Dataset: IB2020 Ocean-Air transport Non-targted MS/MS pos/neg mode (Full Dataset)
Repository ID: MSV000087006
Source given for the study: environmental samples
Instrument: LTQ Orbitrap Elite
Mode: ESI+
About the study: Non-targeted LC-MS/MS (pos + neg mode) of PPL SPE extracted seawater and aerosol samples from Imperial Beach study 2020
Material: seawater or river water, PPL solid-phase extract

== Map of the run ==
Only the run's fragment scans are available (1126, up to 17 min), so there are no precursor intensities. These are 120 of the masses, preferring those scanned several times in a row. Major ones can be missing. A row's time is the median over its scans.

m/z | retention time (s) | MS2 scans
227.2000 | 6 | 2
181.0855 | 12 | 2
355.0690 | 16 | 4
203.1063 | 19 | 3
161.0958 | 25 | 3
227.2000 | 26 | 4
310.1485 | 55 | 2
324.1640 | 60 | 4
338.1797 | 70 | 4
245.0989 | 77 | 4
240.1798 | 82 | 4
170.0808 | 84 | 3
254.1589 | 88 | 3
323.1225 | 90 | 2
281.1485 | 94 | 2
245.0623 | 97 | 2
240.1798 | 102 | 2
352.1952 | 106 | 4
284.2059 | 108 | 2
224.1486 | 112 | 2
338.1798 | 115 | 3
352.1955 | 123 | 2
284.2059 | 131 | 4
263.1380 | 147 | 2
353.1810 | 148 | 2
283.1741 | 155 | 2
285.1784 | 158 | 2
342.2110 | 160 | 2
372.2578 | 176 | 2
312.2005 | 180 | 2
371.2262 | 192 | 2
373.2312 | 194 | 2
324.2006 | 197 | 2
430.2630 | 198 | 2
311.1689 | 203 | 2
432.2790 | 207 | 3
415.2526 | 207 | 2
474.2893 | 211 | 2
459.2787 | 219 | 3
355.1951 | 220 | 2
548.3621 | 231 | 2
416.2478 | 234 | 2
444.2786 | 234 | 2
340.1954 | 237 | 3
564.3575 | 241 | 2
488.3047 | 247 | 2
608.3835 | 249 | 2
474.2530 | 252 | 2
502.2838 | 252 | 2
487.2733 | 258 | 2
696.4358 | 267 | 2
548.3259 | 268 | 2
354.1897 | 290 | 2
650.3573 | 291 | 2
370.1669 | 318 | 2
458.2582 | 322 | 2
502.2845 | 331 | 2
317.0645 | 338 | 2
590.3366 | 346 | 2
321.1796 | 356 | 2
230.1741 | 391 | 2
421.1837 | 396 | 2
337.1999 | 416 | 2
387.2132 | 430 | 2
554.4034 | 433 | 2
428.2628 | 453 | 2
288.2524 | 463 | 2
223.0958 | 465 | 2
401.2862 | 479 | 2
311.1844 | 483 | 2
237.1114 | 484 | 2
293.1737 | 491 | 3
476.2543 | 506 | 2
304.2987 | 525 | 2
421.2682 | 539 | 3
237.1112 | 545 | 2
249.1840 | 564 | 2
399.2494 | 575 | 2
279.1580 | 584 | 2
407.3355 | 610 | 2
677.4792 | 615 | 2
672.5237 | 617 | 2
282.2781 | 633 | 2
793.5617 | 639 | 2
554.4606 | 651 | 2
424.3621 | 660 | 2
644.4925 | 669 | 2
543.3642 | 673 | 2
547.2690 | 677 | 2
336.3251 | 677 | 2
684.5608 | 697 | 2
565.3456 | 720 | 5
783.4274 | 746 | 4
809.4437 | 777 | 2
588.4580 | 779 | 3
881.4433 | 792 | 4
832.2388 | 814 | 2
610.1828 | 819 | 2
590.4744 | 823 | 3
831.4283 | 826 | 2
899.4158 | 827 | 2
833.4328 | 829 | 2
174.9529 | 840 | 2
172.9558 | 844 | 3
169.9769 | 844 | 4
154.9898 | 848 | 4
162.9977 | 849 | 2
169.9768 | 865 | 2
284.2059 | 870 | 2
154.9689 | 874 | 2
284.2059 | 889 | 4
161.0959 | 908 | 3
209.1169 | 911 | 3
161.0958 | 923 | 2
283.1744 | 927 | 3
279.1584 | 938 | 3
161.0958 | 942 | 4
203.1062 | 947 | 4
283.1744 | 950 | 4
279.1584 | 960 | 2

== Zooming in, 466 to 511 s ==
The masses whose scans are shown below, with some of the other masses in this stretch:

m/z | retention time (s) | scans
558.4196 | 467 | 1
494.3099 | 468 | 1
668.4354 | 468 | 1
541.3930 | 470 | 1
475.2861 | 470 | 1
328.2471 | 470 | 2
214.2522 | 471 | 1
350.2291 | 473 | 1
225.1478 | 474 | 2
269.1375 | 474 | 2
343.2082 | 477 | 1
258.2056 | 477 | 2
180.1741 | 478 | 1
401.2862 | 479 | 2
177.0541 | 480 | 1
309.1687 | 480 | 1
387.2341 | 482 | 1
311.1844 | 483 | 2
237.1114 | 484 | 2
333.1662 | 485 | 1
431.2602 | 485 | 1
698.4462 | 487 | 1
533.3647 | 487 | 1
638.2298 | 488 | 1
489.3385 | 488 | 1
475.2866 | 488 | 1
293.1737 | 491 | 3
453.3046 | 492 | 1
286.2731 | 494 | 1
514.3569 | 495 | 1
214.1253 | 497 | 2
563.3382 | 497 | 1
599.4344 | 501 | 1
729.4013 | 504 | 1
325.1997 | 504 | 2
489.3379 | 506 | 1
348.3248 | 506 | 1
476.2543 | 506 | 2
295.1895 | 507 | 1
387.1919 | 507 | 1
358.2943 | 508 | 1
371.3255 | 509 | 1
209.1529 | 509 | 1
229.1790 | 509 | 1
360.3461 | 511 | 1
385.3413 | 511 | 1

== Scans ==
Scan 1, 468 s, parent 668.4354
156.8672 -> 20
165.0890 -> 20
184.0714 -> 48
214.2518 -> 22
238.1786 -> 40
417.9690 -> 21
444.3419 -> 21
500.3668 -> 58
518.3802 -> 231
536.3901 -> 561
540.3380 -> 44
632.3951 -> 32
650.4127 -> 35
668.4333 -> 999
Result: Tentative composition C36H62NO10+. This scan alone may not settle the call. Confidence 0.88.
Fragment ions: 238.1786 C14H24NO2+ | 518.3802 C31H52NO5+ | 536.3901 C31H54NO6+ | 668.4333 C36H62NO10+ (precursor)

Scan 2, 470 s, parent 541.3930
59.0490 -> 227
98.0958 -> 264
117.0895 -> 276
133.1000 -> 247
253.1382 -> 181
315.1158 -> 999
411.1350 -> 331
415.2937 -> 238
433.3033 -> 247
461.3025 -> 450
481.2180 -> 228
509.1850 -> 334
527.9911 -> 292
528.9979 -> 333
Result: Ion formula C27H57O10+; adduct and structure open. This scan alone may not settle the call.

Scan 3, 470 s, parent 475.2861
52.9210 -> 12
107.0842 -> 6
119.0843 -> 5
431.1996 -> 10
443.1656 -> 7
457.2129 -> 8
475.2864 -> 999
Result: Tentative composition C22H44NaO9+. This ion alone may not settle the call.

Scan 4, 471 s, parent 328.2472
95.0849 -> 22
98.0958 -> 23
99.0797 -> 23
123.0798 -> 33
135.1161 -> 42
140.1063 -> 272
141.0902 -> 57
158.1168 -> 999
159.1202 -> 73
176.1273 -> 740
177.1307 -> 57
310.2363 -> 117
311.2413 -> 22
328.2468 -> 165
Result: [M+H]+ of C18H33NO4; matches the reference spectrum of CC(C)CC1NC(=O)CCCCCCCC(C)OC(=O)CC1O.
Fragment ions: 123.0798 C8H11O+ | 135.1161 C10H15+ | 140.1063 C8H14NO+ | 158.1168 C8H16NO2+ | 176.1273 C8H18NO3+ | 310.2363 C18H32NO3+ loss of H2O | 328.2468 C18H34NO4+ (precursor)

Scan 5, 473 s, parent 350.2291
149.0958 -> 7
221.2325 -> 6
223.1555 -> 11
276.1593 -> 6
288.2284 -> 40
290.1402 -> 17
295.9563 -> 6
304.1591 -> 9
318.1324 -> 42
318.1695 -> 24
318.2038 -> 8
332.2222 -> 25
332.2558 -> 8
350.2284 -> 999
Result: Appears at about the same time as scan 4, and the two masses fit one molecule, C18H33NO4, as [M+H]+ there and [M+Na]+ here. The ion is then C18H33NNaO4+.

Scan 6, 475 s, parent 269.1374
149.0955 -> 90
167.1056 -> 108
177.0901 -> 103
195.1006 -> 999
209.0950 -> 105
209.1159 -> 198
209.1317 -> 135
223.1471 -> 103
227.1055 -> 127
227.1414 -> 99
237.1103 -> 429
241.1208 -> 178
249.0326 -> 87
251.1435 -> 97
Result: Ion formula C14H21O5+; adduct and structure open. This scan alone may not settle the call. Confidence 0.91.
Fragment ions: 149.0955 C10H13O+ | 167.1056 C10H15O2+ | 177.0901 C11H13O2+ loss of C3H8O3 | 195.1006 C11H15O3+ loss of C3H6O2 | 209.1159 C12H17O3+ loss of C2H4O2 | 237.1103 C13H17O4+ loss of CH4O
Structure candidates for C14H20O5 [M+H]+, most likely first: CCCc1oc(CCC(=O)OC)c(C(=O)OC)c1C: 0.11 | COC(=O)CCc1oc(CCC(=O)OC)c(C)c1C: 0.08 | COC(=O)CC=CCC1C(=O)CCC1CC(=O)OC: 0.08 | methyl 5-[5-(3-methoxy-3-oxopropyl)furan-2-yl]pentanoate, COC(=O)CCCCc1ccc(CCC(=O)OC)o1: 0.05 | something else: 0.68

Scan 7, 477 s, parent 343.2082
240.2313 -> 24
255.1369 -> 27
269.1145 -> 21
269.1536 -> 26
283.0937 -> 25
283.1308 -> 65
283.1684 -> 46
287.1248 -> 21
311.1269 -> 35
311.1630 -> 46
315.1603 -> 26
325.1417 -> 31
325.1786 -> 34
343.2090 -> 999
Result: Probably not a sample metabolite as such: calcium adduct ion, CaC16H35N2OS+. Confidence 0.68.

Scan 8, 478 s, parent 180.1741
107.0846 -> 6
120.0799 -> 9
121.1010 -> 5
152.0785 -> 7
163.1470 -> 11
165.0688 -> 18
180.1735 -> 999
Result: Ion formula C12H22N+; adduct and structure open.

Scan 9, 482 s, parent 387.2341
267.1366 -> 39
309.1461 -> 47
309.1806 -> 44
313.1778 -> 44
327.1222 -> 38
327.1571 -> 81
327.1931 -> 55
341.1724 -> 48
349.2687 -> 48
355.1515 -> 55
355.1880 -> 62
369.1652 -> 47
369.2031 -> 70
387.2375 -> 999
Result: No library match. No formula scored well.

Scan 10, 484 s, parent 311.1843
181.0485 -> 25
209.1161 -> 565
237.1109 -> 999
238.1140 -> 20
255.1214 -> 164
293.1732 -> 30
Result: Ion C17H27O5+, likely [M+H]+ of C17H26O5; structure open. Confidence 0.83.
Fragment ions: 209.1161 C12H17O3+ | 237.1109 C13H17O4+ loss of C4H10O | 255.1214 C13H19O5+ loss of C4H8

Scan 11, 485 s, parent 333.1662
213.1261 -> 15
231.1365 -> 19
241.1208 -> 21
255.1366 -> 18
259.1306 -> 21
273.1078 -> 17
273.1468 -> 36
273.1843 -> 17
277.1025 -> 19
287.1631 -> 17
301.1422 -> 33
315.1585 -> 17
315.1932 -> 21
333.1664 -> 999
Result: Comes out with scan 10, and together they fit one molecule, C17H26O5, as [M+H]+ there and [M+Na]+ here. That would make the ion C17H26NaO5+.
Fragment ions: 213.1261 C15H17O+ | 231.1365 C15H19O2+ | 241.1208 C16H17O2+ | 255.1366 C17H19O2+ | 259.1306 C16H19O3+ | 273.1078 C14H18NaO4+ loss of C3H8O | 273.1468 C17H21O3+ | 277.1025 C13H18NaO5+ loss of C4H8 | 333.1664 C17H26NaO5+ (precursor)

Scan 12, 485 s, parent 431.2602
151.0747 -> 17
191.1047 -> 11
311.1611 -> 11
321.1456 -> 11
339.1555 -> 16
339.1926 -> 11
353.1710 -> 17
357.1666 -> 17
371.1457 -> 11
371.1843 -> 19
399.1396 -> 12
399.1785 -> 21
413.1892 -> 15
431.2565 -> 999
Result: Tentative composition C20H40NaO8+. This ion alone may not settle the call.

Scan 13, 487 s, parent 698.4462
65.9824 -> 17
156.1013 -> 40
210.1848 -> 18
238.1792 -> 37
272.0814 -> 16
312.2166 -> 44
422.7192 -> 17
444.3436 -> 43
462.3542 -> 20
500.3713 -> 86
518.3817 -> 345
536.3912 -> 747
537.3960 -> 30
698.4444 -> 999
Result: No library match. No formula scored well. Mass differences fit C6H10O5 to 536.3912, C6H12O6 to 518.3817. By mass alone: 156.1013 C8H14NO2+.

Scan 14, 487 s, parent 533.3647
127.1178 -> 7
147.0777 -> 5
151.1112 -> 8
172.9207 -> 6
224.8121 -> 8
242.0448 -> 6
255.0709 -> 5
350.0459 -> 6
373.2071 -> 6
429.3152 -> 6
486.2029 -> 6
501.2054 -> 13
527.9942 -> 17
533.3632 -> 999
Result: Ion formula C26H54NaO9+; adduct and structure open. This ion alone may not settle the call.

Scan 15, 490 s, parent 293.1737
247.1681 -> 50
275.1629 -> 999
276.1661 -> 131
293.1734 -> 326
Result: Ion C17H25O4+, likely [M+H]+ of C17H24O4; structure open. Confidence 0.86.
Fragment ions: 247.1681 C16H23O2+ loss of CH2O2 | 275.1629 C17H23O3+ loss of H2O | 293.1734 C17H25O4+ (precursor)

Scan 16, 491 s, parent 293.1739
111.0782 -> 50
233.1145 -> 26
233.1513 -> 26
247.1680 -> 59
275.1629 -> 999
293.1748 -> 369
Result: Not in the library, but it fragments like Hydroxy-spiciferinone (CCC1(C)C(=O)C=C2C(C)=C(C)OCC2(O)C1=O) offset by +42.0470 = +C3H6. So [M+H]+ of C17H24O4. The formula is firmer than the structure.
Fragment ions: 233.1513 C15H21O2+ loss of C2H4O2 | 247.1680 C16H23O2+ loss of CH2O2 | 275.1629 C17H23O3+ loss of H2O | 293.1748 C17H25O4+ (precursor)

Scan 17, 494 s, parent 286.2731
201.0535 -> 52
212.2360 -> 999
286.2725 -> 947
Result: Ion C17H36NO2+, likely [M+H]+ of C17H35NO2; structure open. Confidence 0.81.
Fragment ions: 212.2360 C14H30N+ loss of C3H6O2 | 286.2725 C17H36NO2+ (precursor)

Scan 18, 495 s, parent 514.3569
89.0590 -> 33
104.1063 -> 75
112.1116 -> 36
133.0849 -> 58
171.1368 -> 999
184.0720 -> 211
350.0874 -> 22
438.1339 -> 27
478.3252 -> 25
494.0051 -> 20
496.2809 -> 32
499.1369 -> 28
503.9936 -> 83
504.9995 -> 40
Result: Tentatively CCCCCCCC(=O)OCCOCCOCCOCCOCCOCCOCCOCCO (C24H48O10, [M+NH4]+). Confidence 0.62.
Fragment ions: 133.0849 C6H13O3+ | 171.1368 C10H19O2+
Structure candidates for C24H48O10 [M+NH4]+, most likely first: CCCCCCCC(=O)OCCOCCOCCOCCOCCOCCOCCOCCO: 0.62 | something else: 0.38

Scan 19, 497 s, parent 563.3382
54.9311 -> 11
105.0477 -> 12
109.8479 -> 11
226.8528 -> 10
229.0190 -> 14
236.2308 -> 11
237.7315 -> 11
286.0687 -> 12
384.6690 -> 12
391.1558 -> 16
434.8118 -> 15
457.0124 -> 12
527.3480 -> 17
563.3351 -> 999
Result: Ion formula C26H52NaO11+; adduct and structure open. This ion alone may not settle the call.

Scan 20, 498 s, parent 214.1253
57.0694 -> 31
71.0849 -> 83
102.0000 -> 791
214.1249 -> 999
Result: [M+H]+ of C11H19NOS: Octhilinone, CCCCCCCCn1sccc1=O. Confidence 0.97.
Fragment ions: 71.0849 C5H11+ from *CCCCC | 102.0000 C3H4NOS+ | 214.1249 C11H20NOS+ (precursor)
Structure candidates for C11H19NOS [M+H]+, most likely first: Octhilinone, CCCCCCCCn1sccc1=O: 0.97 | something else: 0.03

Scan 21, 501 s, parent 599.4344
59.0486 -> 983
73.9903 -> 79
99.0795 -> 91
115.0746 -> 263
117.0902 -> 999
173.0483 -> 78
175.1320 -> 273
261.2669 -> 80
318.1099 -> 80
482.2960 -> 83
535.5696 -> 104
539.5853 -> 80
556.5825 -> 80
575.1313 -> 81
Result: Tentatively PPG (10), CC(O)COC(C)COC(C)COC(C)COC(C)COC(C)COC(C)COC(C)COC(C)COC(C)CO (C30H62O11, [M+H]+). Confidence 0.52.
Fragment ions: 59.0486 C3H7O+ | 99.0795 C6H11O+ | 115.0746 C6H11O2+ | 117.0902 C6H13O2+ | 175.1320 C9H19O3+
Structure candidates for C30H62O11 [M+H]+, most likely first: PPG (10), CC(O)COC(C)COC(C)COC(C)COC(C)COC(C)COC(C)COC(C)COC(C)COC(C)CO: 0.52 | CC(O)COC(C)COC(C)COC(C)COC(C)COCC(C)OCC(C)OCC(C)OCC(C)OCC(C)O: 0.20 | something else: 0.28

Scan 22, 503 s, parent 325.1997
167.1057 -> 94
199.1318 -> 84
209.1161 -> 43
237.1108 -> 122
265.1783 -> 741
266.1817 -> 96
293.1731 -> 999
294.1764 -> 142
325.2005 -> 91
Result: Ion C18H29O5+, likely [M+H]+ of C18H28O5; structure open. Confidence 0.90.
Fragment ions: 167.1057 C10H15O2+ | 199.1318 C11H19O3+ | 209.1161 C12H17O3+ | 237.1108 C13H17O4+ loss of C5H12O | 265.1783 C16H25O3+ loss of C2H4O2 | 293.1731 C17H25O4+ loss of CH4O | 325.2005 C18H29O5+ (precursor)

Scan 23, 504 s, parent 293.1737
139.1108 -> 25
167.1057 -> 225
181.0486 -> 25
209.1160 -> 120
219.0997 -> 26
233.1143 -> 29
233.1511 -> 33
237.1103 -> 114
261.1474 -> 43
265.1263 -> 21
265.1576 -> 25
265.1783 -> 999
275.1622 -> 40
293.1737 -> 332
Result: Ion formula C17H25O4+; adduct and structure open. Confidence 0.99.
Fragment ions: 167.1057 C10H15O2+ | 209.1160 C12H17O3+ loss of C5H8O | 237.1103 C13H17O4+ loss of C4H8 | 261.1474 C16H21O3+ loss of CH4O | 265.1783 C16H25O3+ loss of CO | 293.1737 C17H25O4+ (precursor)

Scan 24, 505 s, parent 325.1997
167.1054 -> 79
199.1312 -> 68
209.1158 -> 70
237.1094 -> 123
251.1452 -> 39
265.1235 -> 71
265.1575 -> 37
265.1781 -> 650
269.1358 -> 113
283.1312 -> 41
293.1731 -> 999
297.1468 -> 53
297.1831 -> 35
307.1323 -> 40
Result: Ion C18H29O5+, likely [M+H]+ of C18H28O5; structure open. Confidence 0.94.
Fragment ions: 167.1054 C10H15O2+ | 199.1312 C11H19O3+ | 209.1158 C12H17O3+ | 265.1781 C16H25O3+ loss of C2H4O2 | 269.1358 C14H21O5+ loss of C4H8 | 293.1731 C17H25O4+ loss of CH4O

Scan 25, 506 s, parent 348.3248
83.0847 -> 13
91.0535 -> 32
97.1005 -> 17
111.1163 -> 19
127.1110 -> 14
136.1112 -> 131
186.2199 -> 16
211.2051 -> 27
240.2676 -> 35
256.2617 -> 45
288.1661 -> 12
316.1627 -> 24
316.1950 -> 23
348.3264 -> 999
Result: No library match. Tentative formulas, best first: C23H42NO+ 0.74. Top candidate: [M+H]+ of C23H41NO. Under C23H42NO+: peaks explained: 256.2617 C16H34NO+, 240.2676 C16H34N+, 211.2051 C14H27O+, 186.2199 C12H28N+, 136.1112 C9H14N+, 127.1110 C8H15O+, 111.1163 C8H15+, 97.1005 C7H13+, 91.0535 C7H7+, 83.0847 C6H11+.

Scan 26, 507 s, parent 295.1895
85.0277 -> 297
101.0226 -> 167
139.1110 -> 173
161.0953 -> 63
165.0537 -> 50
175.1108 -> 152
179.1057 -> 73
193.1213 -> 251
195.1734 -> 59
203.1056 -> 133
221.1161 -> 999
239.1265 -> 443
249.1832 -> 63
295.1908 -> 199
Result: Ion C17H27O4+, likely [M+H]+ of C17H26O4; structure open. Confidence 0.86.
Fragment ions: 85.0277 C4H5O2+ | 101.0226 C4H5O3+ | 139.1110 C9H15O+ | 161.0953 C11H13O+ | 165.0537 C9H9O3+ | 175.1108 C12H15O+ | 179.1057 C11H15O2+ | 193.1213 C12H17O2+ | 195.1734 C13H23O+ | 221.1161 C13H17O3+ loss of C4H10O | 239.1265 C13H19O4+ loss of C4H8 | 249.1832 C16H25O2+ loss of CH2O2 | 295.1908 C17H27O4+ (precursor)

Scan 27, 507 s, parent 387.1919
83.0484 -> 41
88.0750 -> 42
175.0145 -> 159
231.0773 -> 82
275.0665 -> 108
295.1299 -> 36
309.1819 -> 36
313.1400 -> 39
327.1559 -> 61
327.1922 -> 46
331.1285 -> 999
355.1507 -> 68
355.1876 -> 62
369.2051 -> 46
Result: Tentative composition C21H27N2O5+. This scan alone may not settle the call.

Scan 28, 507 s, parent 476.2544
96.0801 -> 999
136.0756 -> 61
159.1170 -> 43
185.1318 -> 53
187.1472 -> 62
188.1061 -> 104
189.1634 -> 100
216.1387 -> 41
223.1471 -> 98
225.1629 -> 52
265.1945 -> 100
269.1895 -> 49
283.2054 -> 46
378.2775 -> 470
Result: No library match. No formula scored well. Mass differences fit H3PO4 to 378.2775. By mass alone: 96.0801 C6H10N+.

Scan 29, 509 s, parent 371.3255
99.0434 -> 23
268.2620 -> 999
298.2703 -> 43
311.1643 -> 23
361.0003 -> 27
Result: Ion formula C21H43N2O3+; adduct and structure open. This scan alone may not settle the call. Confidence 0.97.
Fragment ions: 268.2620 C17H34NO+

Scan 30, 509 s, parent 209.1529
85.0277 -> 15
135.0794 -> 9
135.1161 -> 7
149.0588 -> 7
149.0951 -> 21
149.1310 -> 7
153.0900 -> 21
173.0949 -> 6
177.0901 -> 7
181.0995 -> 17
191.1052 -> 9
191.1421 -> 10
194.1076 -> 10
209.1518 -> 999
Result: Ion C13H21O2+, likely [M+H]+ of C13H20O2; structure open. Confidence 0.83.
Fragment ions: 85.0277 C4H5O2+ | 135.0794 C9H11O+ loss of C4H10O | 135.1161 C10H15+ loss of C3H6O2 | 149.0951 C10H13O+ loss of C3H8O | 149.1310 C11H17+ loss of C2H4O2 | 153.0900 C9H13O2+ loss of C4H8 | 191.1421 C13H19O+ loss of H2O | 209.1518 C13H21O2+ (precursor)

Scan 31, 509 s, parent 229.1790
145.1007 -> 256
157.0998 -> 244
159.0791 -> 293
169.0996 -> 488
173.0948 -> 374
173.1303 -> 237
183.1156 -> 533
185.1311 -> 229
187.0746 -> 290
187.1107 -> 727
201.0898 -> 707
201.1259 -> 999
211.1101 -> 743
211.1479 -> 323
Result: Ion formula C13H25O3+; adduct and structure open. This scan alone may not settle the call.

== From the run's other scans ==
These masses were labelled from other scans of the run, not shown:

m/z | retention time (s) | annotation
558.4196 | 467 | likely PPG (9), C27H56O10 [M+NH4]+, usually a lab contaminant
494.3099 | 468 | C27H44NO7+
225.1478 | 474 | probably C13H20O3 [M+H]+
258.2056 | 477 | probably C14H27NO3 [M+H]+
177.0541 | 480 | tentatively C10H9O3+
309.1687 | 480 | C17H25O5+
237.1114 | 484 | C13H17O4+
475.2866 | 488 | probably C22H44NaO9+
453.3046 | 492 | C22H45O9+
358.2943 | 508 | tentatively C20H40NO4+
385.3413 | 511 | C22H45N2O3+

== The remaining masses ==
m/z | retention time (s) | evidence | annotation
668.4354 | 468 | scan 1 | tentatively C36H62NO10+
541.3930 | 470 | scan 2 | probably C27H57O10+
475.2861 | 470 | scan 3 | tentatively C22H44NaO9+
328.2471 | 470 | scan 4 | putatively CC(C)CC1NC(=O)CCCCCCCC(C)OC(=O)CC1O, C18H33NO4 [M+H]+
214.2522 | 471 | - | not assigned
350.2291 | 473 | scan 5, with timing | probably [M+Na]+ of the molecule that gives 328.2471 (putatively CC(C)CC1NC(=O)CCCCCCCC(C)OC(=O)CC1O)
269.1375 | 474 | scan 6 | probably C14H21O5+
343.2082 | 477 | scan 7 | probably a calcium adduct ion
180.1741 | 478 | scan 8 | probably C12H22N+
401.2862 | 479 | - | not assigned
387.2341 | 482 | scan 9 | not assigned
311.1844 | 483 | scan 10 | probably C17H26O5 [M+H]+
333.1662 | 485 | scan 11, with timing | probably [M+Na]+ of the molecule that gives 311.1844 (C17H26O5)
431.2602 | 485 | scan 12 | tentatively C20H40NaO8+
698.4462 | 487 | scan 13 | not assigned
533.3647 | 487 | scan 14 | probably C26H54NaO9+
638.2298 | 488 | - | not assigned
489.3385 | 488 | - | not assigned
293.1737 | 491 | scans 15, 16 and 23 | probably C17H24O4 [M+H]+
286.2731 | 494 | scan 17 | probably C17H35NO2 [M+H]+
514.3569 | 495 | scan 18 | tentatively CCCCCCCC(=O)OCCOCCOCCOCCOCCOCCOCCOCCO, C24H48O10 [M+NH4]+, usually a lab contaminant
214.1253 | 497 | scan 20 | Octhilinone, C11H19NOS [M+H]+, usually a lab contaminant
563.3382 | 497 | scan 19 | probably C26H52NaO11+
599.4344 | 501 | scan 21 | tentatively PPG (10), C30H62O11 [M+H]+, usually a lab contaminant
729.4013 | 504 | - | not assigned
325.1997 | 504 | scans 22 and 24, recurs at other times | probably C18H28O5 [M+H]+ (perhaps background, or a peak's tail)
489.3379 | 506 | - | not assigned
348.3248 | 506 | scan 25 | not assigned
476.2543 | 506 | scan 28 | not assigned
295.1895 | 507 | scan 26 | probably C17H26O4 [M+H]+
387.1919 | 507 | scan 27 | tentatively C21H27N2O5+
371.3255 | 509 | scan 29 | probably C21H43N2O3+
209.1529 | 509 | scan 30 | probably C13H20O2 [M+H]+
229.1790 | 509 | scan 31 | probably C13H25O3+
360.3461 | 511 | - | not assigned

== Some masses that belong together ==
- At 470 s, 2 masses probably come from one molecule, putatively CC(C)CC1NC(=O)CCCCCCCC(C)OC(=O)CC1O (C18H33NO4): 328.2471 [M+H]+ and 350.2291 [M+Na]+.
- At 483 s, 2 masses probably come from one molecule, C17H26O5: 311.1844 [M+H]+ and 333.1662 [M+Na]+.